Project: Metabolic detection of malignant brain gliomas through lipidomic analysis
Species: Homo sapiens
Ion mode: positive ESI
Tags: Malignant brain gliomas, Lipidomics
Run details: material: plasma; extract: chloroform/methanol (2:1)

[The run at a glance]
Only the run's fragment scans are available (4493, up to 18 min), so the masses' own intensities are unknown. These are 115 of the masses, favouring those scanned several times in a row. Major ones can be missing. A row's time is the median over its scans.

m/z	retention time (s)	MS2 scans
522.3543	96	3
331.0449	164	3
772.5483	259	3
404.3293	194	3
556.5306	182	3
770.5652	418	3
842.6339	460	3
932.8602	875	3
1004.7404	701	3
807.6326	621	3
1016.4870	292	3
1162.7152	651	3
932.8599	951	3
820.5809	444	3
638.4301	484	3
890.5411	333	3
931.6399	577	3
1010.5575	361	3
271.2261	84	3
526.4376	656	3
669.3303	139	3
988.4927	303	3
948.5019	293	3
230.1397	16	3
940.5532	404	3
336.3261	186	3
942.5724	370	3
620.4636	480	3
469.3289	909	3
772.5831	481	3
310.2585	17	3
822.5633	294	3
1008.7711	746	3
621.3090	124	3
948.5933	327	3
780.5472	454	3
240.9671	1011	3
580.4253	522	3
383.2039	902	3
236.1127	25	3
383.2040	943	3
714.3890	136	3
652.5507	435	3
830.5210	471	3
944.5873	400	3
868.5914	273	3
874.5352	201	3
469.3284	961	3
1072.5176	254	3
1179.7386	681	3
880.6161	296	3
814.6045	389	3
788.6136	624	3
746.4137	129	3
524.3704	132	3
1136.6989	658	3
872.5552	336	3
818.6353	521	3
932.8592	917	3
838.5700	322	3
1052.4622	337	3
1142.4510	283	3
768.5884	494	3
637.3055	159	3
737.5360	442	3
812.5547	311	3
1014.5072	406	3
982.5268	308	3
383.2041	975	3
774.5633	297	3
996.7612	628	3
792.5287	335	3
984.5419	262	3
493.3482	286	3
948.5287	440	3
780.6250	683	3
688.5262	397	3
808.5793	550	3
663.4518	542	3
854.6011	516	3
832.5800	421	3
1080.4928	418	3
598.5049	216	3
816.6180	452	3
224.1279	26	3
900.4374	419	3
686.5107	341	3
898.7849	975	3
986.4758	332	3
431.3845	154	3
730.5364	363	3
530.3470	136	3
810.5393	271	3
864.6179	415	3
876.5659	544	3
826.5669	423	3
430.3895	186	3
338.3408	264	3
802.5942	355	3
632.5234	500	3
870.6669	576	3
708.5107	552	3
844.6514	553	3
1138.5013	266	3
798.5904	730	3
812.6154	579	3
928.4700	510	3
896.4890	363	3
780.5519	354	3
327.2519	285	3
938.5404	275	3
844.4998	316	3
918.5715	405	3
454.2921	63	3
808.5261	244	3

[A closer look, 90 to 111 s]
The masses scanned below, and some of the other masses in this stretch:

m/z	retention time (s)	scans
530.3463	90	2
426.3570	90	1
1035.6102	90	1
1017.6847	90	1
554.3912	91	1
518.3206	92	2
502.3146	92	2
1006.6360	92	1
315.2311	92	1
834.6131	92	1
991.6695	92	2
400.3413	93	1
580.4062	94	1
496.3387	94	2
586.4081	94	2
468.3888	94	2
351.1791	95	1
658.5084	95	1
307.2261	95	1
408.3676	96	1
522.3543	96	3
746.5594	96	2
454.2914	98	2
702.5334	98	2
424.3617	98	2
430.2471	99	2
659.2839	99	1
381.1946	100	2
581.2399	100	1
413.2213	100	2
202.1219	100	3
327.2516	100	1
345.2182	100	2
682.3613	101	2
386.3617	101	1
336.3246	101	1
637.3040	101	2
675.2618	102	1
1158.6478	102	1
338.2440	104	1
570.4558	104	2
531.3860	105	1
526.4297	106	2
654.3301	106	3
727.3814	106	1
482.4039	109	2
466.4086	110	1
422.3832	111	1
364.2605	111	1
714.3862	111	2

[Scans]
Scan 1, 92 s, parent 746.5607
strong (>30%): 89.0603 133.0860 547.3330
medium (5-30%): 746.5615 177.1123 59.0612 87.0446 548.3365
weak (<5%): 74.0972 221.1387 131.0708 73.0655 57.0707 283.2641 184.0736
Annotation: Ion formula probably C37H80NO13+. Class: Organooxygen compounds.
Annotated peaks: 746.5615 = C37H80NO13+ precursor; 547.3330 = C24H51O13+; 177.1123 = C8H17O4+; 133.0860 = C6H13O3+; 89.0603 = C4H9O2+; 87.0446 = C4H7O2+
Structure candidates for C37H76O13 [M+NH4]+, most likely first: CCCCCCCCCCCCCOCCOCCOCCOCCOCCOCCOCCOCCOCCOCCOCCOCCO: 0.16; CCCCCCCCCCCC(C)OCCOCCOCCOCCOCCOCCOCCOCCOCCOCCOCCOCCO (in silico): 0.06; other: 0.78

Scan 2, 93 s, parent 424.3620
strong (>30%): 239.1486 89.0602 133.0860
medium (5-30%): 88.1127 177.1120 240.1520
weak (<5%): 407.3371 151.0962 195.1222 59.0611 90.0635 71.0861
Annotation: Likely Laureth-5, CCCCCCCCCCCCOCCOCCOCCOCCOCCO or a close isomer (C22H46O6, [M+NH4]+).
Annotated peaks: 407.3371 = C22H47O6+; 239.1486 = C10H23O6+; 151.0962 = C6H15O4+
Structure candidates for C22H46O6 [M+NH4]+, most likely first: Laureth-5, CCCCCCCCCCCCOCCOCCOCCOCCOCCO: 0.49; CCCCCCCCCCC(C)OCCOCCOCCOCCOCCO: 0.17; CCCCCCCCCC(CC)OCCOCCOCCOCCOCCO: 0.09; CCCCCCCC(CCCC)OCCOCCOCCOCCOCCO: 0.04; other: 0.21

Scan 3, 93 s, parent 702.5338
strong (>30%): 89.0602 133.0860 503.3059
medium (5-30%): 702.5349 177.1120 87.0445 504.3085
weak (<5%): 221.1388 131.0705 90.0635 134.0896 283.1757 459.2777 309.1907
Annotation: Ion C35H76NO12+, likely [M+NH4]+ of C35H72O12; structure open.
Annotated peaks: 702.5349 = C35H76NO12+ precursor; 503.3059 = C22H47O12+; 177.1120 = C8H17O4+; 133.0860 = C6H13O3+; 89.0602 = C4H9O2+; 87.0445 = C4H7O2+
Structure candidates for C35H72O12 [M+NH4]+, most likely first: CCCCCCCCCCCCCOCCOCCOCCOCCOCCOCCOCCOCCOCCOCCOCCO: 0.46; CC(C)CCCCCCCCCCOCCOCCOCCOCCOCCOCCOCCOCCOCCOCCOCCO: 0.04; other: 0.50

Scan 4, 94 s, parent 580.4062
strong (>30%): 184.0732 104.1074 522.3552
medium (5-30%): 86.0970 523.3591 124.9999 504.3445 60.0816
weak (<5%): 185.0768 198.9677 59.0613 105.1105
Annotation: Ion formula probably C28H59N3O7P+. Class: Glycerophospholipids.
Annotated peaks: 522.3552 = C26H53NO7P+; 504.3445 = C26H51NO6P+; 184.0732 = C5H15NO4P+; 124.9999 = C2H6O4P+; 104.1074 = C5H14NO+; 86.0970 = C5H12N+; 60.0816 = C3H10N+

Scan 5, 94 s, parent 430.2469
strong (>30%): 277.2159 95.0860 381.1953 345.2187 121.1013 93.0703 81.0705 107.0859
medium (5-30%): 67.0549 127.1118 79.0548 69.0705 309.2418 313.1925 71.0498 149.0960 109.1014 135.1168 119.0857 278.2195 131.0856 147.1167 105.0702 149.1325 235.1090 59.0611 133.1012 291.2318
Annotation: Candidate ion formulas, none certain: C19H36N5O4S+ 0.09. By mass alone: 149.1325 C11H17+, 147.1167 C11H15+, 135.1168 C10H15+, 133.1012 C10H13+, 131.0856 C10H11+, 121.1013 C9H13+, 119.0857 C9H11+, 109.1014 C8H13+, 107.0859 C8H11+, 105.0702 C8H9+, 95.0860 C7H11+, 93.0703 C7H9+, 81.0705 C6H9+, 79.0548 C6H7+, 71.0498 C4H7O+, 69.0705 C5H9+, 67.0549 C5H7+, 59.0611 C2H7N2+.

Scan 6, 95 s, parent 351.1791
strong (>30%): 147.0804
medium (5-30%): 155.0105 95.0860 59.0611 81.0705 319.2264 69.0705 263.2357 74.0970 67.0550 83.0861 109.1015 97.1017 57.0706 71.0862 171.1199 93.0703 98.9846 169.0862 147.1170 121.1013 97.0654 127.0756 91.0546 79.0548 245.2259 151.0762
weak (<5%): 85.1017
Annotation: Ion formula probably C17H28NaO6+. The call may need more than this one scan.
Annotated peaks: 169.0862 = C9H13O3+; 151.0762 = C9H11O2+; 147.1170 = C11H15+; 147.0804 = C10H11O+; 127.0756 = C7H11O2+; 121.1013 = C9H13+; 109.1015 = C8H13+; 97.1017 = C7H13+; 97.0654 = C6H9O+; 95.0860 = C7H11+; 93.0703 = C7H9+; 91.0546 = C7H7+; 85.1017 = C6H13+; 83.0861 = C6H11+; 81.0705 = C6H9+; 79.0548 = C6H7+; 71.0862 = C5H11+; 69.0705 = C5H9+; 67.0550 = C5H7+; 57.0706 = C4H9+

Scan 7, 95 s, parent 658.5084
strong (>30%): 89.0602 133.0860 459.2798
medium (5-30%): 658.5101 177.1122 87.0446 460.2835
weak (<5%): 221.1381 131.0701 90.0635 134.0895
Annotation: Ion C33H72NO11+, likely [M+NH4]+ of C33H68O11; structure open. Class: Organooxygen compounds.
Annotated peaks: 658.5101 = C33H72NO11+ precursor; 459.2798 = C20H43O11+; 177.1122 = C8H17O4+; 133.0860 = C6H13O3+; 89.0602 = C4H9O2+; 87.0446 = C4H7O2+
Structure candidates for C33H68O11 [M+NH4]+, most likely first: C13-Alcohol-10-ethoxylate, CCCCCCCCCCCCCOCCOCCOCCOCCOCCOCCOCCOCCOCCOCCO: 0.23; CCCCCCCCCCCC(C)OCCOCCOCCOCCOCCOCCOCCOCCOCCOCCO: 0.20; CC(C)CCCCCCCCCCOCCOCCOCCOCCOCCOCCOCCOCCOCCOCCO: 0.05; other: 0.52

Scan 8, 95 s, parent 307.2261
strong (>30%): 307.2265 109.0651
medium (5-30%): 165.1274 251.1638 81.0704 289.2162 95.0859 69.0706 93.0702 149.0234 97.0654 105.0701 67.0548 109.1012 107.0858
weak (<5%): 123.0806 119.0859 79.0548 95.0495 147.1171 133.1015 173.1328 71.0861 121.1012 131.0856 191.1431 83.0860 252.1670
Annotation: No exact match. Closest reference: FA 18:3;O2 ([M+H-H2O]+ 293.2111), shifted by +14.0157 (+CH2). That gives C19H31O3+. The formula is firmer than the structure.
Annotated peaks: 307.2265 = C19H31O3+ precursor; 289.2162 = C19H29O2+; 191.1431 = C13H19O+; 173.1328 = C13H17+; 165.1274 = C11H17O+; 147.1171 = C11H15+; 133.1015 = C10H13+; 131.0856 = C10H11+; 123.0806 = C8H11O+; 121.1012 = C9H13+; 119.0859 = C9H11+; 109.1012 = C8H13+; 109.0651 = C7H9O+; 107.0858 = C8H11+; 105.0701 = C8H9+; 97.0654 = C6H9O+; 95.0859 = C7H11+; 95.0495 = C6H7O+; 93.0702 = C7H9+; 83.0860 = C6H11+; 81.0704 = C6H9+; 79.0548 = C6H7+; 71.0861 = C5H11+; 69.0706 = C5H9+; 67.0548 = C5H7+

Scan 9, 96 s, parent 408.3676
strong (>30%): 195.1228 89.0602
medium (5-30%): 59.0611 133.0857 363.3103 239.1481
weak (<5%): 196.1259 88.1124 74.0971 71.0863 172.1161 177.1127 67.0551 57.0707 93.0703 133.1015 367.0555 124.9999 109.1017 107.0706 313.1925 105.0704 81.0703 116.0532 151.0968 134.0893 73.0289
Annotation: Ion C22H50NO5+, likely [M+NH4]+ of C22H46O5; structure open. Class: Organooxygen compounds.
Annotated peaks: 363.3103 = C20H43O5+; 195.1228 = C8H19O5+
Structure candidates for C22H46O5 [M+NH4]+, most likely first: 2-[2-[2-(2-tetradecoxyethoxy)ethoxy]ethoxy]ethanol, CCCCCCCCCCCCCCOCCOCCOCCOCCO: 0.21; CCCCCCCCCCCCC(C)OCCOCCOCCOCCO (in silico): 0.03; other: 0.76

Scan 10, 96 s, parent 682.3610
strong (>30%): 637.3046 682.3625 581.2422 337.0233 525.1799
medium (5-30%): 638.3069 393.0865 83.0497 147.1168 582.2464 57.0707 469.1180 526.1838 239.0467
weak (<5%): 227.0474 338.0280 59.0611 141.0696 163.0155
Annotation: Neutral losses: C2H7N to 637.3046. By mass alone: 147.1168 C11H15+, 83.0497 C5H7O+, 57.0707 C4H9+.

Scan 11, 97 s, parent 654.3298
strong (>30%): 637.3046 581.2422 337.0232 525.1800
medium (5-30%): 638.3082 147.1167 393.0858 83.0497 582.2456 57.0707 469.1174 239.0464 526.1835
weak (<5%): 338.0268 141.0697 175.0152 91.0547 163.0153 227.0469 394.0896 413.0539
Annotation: [M+NH4]+ of C33H50O8P2; best candidate, uncertain: CC(C)(C)c1ccc(OP2(=O)OCC3(CO2)COP(=O)(Oc2ccc(C(C)(C)C)cc2C(C)(C)C)OC3)c(C(C)(C)C)c1.
Annotated peaks: 637.3046 = C33H51O8P2+; 581.2422 = C29H43O8P2+; 525.1800 = C25H35O8P2+; 469.1174 = C21H27O8P2+; 393.0858 = C15H23O8P2+; 337.0232 = C11H15O8P2+; 239.0464 = C11H12O4P+; 147.1167 = C11H15+; 83.0497 = C5H7O+; 57.0707 = C4H9+
Structure candidates for C33H50O8P2 [M+NH4]+, most likely first: CC(C)(C)c1ccc(OP2(=O)OCC3(CO2)COP(=O)(Oc2ccc(C(C)(C)C)cc2C(C)(C)C)OC3)c(C(C)(C)C)c1: 0.64; other: 0.36

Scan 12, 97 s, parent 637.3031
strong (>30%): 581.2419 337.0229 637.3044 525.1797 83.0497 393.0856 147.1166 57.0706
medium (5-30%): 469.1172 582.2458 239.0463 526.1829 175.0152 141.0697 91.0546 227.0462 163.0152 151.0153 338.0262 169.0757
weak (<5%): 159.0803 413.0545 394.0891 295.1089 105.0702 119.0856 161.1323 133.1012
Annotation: Ion formula probably C33H51O8P2+.
Annotated peaks: 637.3044 = C33H51O8P2+ precursor; 581.2419 = C29H43O8P2+; 525.1797 = C25H35O8P2+; 469.1172 = C21H27O8P2+; 413.0545 = C17H19O8P2+; 393.0856 = C15H23O8P2+; 337.0229 = C11H15O8P2+; 227.0462 = C10H12O4P+; 175.0152 = C6H8O4P+; 163.0152 = C5H8O4P+; 159.0803 = C11H11O+; 151.0153 = C4H8O4P+; 147.1166 = C11H15+; 141.0697 = C11H9+; 91.0546 = C7H7+; 83.0497 = C5H7O+; 57.0706 = C4H9+

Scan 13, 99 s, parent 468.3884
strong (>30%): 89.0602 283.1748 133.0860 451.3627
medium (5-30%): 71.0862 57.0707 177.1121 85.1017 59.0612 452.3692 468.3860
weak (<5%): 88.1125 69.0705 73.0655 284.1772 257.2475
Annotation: [M+NH4]+ of C24H50O7; a weak lead is Hexaethylene glycol monododecyl ether, CCCCCCCCCCCCOCCOCCOCCOCCOCCOCCO or something close to it.
Annotated peaks: 468.3860 = C24H54NO7+ precursor; 451.3627 = C24H51O7+; 283.1748 = C12H27O7+; 85.1017 = C6H13+; 71.0862 = C5H11+; 57.0707 = C4H9+

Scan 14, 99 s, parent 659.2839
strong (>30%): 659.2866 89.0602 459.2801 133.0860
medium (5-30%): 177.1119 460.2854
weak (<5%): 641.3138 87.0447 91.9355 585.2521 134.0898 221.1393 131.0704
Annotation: [M+Na]+ of C33H50O8P2; best candidate, uncertain: CC(C)(C)c1ccc(OP2(=O)OCC3(CO2)COP(=O)(Oc2ccc(C(C)(C)C)cc2C(C)(C)C)OC3)c(C(C)(C)C)c1. This ion alone may not settle the call.
Annotated peaks: 659.2866 = C33H50NaO8P2+ precursor; 87.0447 = C4H7O2+

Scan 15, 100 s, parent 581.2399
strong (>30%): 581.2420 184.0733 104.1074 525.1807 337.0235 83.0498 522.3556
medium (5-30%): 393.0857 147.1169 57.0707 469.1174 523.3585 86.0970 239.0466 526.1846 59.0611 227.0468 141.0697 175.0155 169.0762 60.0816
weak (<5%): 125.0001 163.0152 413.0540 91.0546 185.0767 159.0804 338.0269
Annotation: Neutral losses: C4H8 to 525.1807. By mass alone: 147.1169 C11H15+, 141.0697 C11H9+, 104.1074 C5H14NO+, 91.0546 C7H7+, 86.0970 C5H12N+, 83.0498 C5H7O+, 60.0816 C3H10N+, 59.0611 C2H7N2+, 57.0707 C4H9+. Commonly read as 104.1074 (choline), though other structures fit.

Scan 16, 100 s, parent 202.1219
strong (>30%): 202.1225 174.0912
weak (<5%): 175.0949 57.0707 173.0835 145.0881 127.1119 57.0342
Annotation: [M+H]+ of C13H15NO; best candidate, uncertain: 6-ethoxy-2,4-dimethylquinoline, CCOc1ccc2nc(C)cc(C)c2c1.
Annotated peaks: 202.1225 = C13H16NO+ precursor; 174.0912 = C11H12NO+; 57.0707 = C4H9+
Structure candidates for C13H15NO [M+H]+, most likely first: 6-ethoxy-2,4-dimethylquinoline, CCOc1ccc2nc(C)cc(C)c2c1: 0.66; other: 0.34

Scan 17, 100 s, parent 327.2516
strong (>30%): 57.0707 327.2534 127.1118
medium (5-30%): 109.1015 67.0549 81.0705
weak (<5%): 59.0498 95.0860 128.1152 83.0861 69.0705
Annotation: Ion formula probably C19H35O4+.
Annotated peaks: 327.2534 = C19H35O4+ precursor; 127.1118 = C8H15O+; 109.1015 = C8H13+; 81.0705 = C6H9+; 67.0549 = C5H7+; 57.0707 = C4H9+

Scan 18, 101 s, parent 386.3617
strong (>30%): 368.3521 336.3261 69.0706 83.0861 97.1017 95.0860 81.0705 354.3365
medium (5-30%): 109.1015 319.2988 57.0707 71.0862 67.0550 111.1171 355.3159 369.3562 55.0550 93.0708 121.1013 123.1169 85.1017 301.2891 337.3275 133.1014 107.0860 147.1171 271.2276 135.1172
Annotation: Composition C23H48NO3+; not identified further. Class: Fatty Acyls.
Annotated peaks: 368.3521 = C23H46NO2+; 354.3365 = C22H44NO2+; 336.3261 = C22H42NO+; 319.2988 = C22H39O+; 301.2891 = C22H37+; 271.2276 = C16H31O3+; 147.1171 = C11H15+; 135.1172 = C10H15+; 133.1014 = C10H13+; 123.1169 = C9H15+; 121.1013 = C9H13+; 111.1171 = C8H15+; 109.1015 = C8H13+; 107.0860 = C8H11+; 97.1017 = C7H13+; 95.0860 = C7H11+; 93.0708 = C7H9+; 85.1017 = C6H13+; 83.0861 = C6H11+; 81.0705 = C6H9+; 71.0862 = C5H11+; 69.0706 = C5H9+; 67.0550 = C5H7+; 57.0707 = C4H9+; 55.0550 = C4H7+

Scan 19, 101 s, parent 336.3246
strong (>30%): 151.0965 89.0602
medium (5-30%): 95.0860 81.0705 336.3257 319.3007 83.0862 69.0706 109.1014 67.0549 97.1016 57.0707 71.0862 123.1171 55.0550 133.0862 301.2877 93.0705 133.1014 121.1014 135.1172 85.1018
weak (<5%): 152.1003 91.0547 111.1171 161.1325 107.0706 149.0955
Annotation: Ion formula probably C22H42NO+. This scan alone may not settle the call. Some main peaks are unassigned, so the spectrum may be mixed.

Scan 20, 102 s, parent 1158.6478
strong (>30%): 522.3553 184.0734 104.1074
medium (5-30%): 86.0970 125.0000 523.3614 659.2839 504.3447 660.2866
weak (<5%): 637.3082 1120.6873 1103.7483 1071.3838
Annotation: By mass alone: 104.1074 C5H14NO+, 86.0970 C5H12N+. Commonly read as 104.1074 (choline), though other structures fit.

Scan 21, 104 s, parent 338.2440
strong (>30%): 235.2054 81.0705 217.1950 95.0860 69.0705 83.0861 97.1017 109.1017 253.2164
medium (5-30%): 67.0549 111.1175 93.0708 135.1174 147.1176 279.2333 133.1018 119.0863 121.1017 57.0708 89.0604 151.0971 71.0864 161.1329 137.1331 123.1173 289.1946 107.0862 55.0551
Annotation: Candidate ion formulas, none certain: C18H32N3O3+ 0.21. By mass alone: 161.1329 C12H17+, 147.1176 C11H15+, 137.1331 C10H17+, 135.1174 C10H15+, 133.1018 C10H13+, 123.1173 C9H15+, 121.1017 C9H13+, 119.0863 C9H11+, 111.1175 C8H15+, 109.1017 C8H13+, 107.0862 C8H11+, 97.1017 C7H13+, 95.0860 C7H11+, 93.0708 C7H9+, 89.0604 C4H9O2+, 83.0861 C6H11+, 81.0705 C6H9+, 71.0864 C5H11+, 69.0705 C5H9+, 67.0549 C5H7+, 57.0708 C4H9+, 55.0551 C4H7+. Commonly read as 89.0604 (polyethylene glycol unit), though other structures fit.

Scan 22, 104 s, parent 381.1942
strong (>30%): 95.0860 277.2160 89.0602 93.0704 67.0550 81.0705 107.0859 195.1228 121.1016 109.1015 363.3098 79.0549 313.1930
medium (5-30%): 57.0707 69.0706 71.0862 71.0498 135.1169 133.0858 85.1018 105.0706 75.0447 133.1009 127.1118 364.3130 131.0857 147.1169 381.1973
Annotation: By mass alone: 147.1169 C11H15+, 135.1169 C10H15+, 133.1009 C10H13+, 131.0857 C10H11+, 121.1016 C9H13+, 109.1015 C8H13+, 107.0859 C8H11+, 105.0706 C8H9+, 95.0860 C7H11+, 93.0704 C7H9+, 89.0602 C4H9O2+, 85.1018 C6H13+, 81.0705 C6H9+, 79.0549 C6H7+, 75.0447 C3H7O2+, 71.0862 C5H11+, 71.0498 C4H7O+, 69.0706 C5H9+, 67.0550 C5H7+, 57.0707 C4H9+. Commonly read as 89.0602 (polyethylene glycol unit), though other structures fit.

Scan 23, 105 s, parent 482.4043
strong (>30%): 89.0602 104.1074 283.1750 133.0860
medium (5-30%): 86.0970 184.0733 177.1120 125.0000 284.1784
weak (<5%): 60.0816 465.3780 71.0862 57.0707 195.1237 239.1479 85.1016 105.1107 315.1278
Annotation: Ion formula probably C25H56NO7+.
Annotated peaks: 465.3780 = C25H53O7+; 283.1750 = C12H27O7+; 71.0862 = C5H11+

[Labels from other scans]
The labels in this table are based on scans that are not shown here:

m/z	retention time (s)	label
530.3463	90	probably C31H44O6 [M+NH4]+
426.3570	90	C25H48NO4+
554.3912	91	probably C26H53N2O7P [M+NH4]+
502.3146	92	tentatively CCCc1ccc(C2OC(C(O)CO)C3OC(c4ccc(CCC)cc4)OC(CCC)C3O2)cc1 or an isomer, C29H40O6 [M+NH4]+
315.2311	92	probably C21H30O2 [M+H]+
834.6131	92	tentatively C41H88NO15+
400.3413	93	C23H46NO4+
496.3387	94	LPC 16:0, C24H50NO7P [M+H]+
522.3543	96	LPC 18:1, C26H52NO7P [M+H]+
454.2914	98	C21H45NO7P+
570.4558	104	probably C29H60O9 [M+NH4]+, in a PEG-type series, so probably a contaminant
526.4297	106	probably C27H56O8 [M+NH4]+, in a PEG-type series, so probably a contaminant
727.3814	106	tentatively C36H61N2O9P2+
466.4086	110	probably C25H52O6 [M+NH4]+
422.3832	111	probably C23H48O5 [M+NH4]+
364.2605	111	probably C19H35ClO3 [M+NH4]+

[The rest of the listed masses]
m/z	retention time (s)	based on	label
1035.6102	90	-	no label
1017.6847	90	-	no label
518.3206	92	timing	probably [M+Na]+ of the molecule that gives 496.3387 (LPC 16:0)
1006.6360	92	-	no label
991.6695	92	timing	probably [2M+H]+ of the molecule that gives 496.3387 (LPC 16:0)
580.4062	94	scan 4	tentatively C28H59N3O7P+
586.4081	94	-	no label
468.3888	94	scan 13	tentatively Hexaethylene glycol monododecyl ether or an isomer, C24H50O7 [M+NH4]+, usually a lab contaminant
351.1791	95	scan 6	tentatively C17H28NaO6+
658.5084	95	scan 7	probably C33H68O11 [M+NH4]+
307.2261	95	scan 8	C19H31O3+
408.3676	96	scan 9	probably C22H46O5 [M+NH4]+, in a PEG-type series, so probably a contaminant
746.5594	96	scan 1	tentatively C37H80NO13+
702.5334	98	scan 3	probably C35H72O12 [M+NH4]+
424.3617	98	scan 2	likely Laureth-5 or an isomer, C22H46O6 [M+NH4]+, usually a lab contaminant
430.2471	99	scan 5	no label
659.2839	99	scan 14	tentatively CC(C)(C)c1ccc(OP2(=O)OCC3(CO2)COP(=O)(Oc2ccc(C(C)(C)C)cc2C(C)(C)C)OC3)c(C(C)(C)C)c1, C33H50O8P2 [M+Na]+, usually a lab contaminant
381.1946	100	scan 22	no label
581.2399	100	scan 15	no label
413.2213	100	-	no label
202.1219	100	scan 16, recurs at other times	tentatively 6-ethoxy-2,4-dimethylquinoline, C13H15NO [M+H]+ (perhaps background, or a peak's tail)
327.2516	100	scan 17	tentatively C19H35O4+
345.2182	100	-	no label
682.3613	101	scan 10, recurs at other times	no label (perhaps background, or a peak's tail)
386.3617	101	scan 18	C23H48NO3+
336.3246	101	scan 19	tentatively C22H42NO+ (the spectrum may be mixed)
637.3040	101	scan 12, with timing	probably [M+H]+ of the molecule that gives 659.2839 (C33H50O8P2), usually a lab contaminant
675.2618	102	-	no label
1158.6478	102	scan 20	no label
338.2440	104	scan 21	no label
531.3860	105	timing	probably [M+Na]+ of the molecule that gives 526.4297 (C27H56O8), in a PEG-type series, so probably a contaminant
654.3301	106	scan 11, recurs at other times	tentatively CC(C)(C)c1ccc(OP2(=O)OCC3(CO2)COP(=O)(Oc2ccc(C(C)(C)C)cc2C(C)(C)C)OC3)c(C(C)(C)C)c1, C33H50O8P2 [M+NH4]+, usually a lab contaminant (perhaps background, or a peak's tail)
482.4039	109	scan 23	tentatively C25H56NO7+, in a PEG-type series, so probably a contaminant
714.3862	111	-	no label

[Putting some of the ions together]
- At 94 s, 3 masses probably come from one molecule, LPC 16:0 (C24H50NO7P): 496.3387 [M+H]+, 518.3206 [M+Na]+ and 991.6695 [2M+H]+.
- At 99 s, 2 masses probably come from one molecule, tentatively CC(C)(C)c1ccc(OP2(=O)OCC3(CO2)COP(=O)(Oc2ccc(C(C)(C)C)cc2C(C)(C)C)OC3)c(C(C)(C)C)c1 (C33H50O8P2), usually a lab contaminant: 659.2839 [M+Na]+ and 637.3040 [M+H]+.
- At 106 s, 2 masses probably come from one molecule, C27H56O8, in a PEG-type series, so probably a contaminant: 526.4297 [M+NH4]+ and 531.3860 [M+Na]+.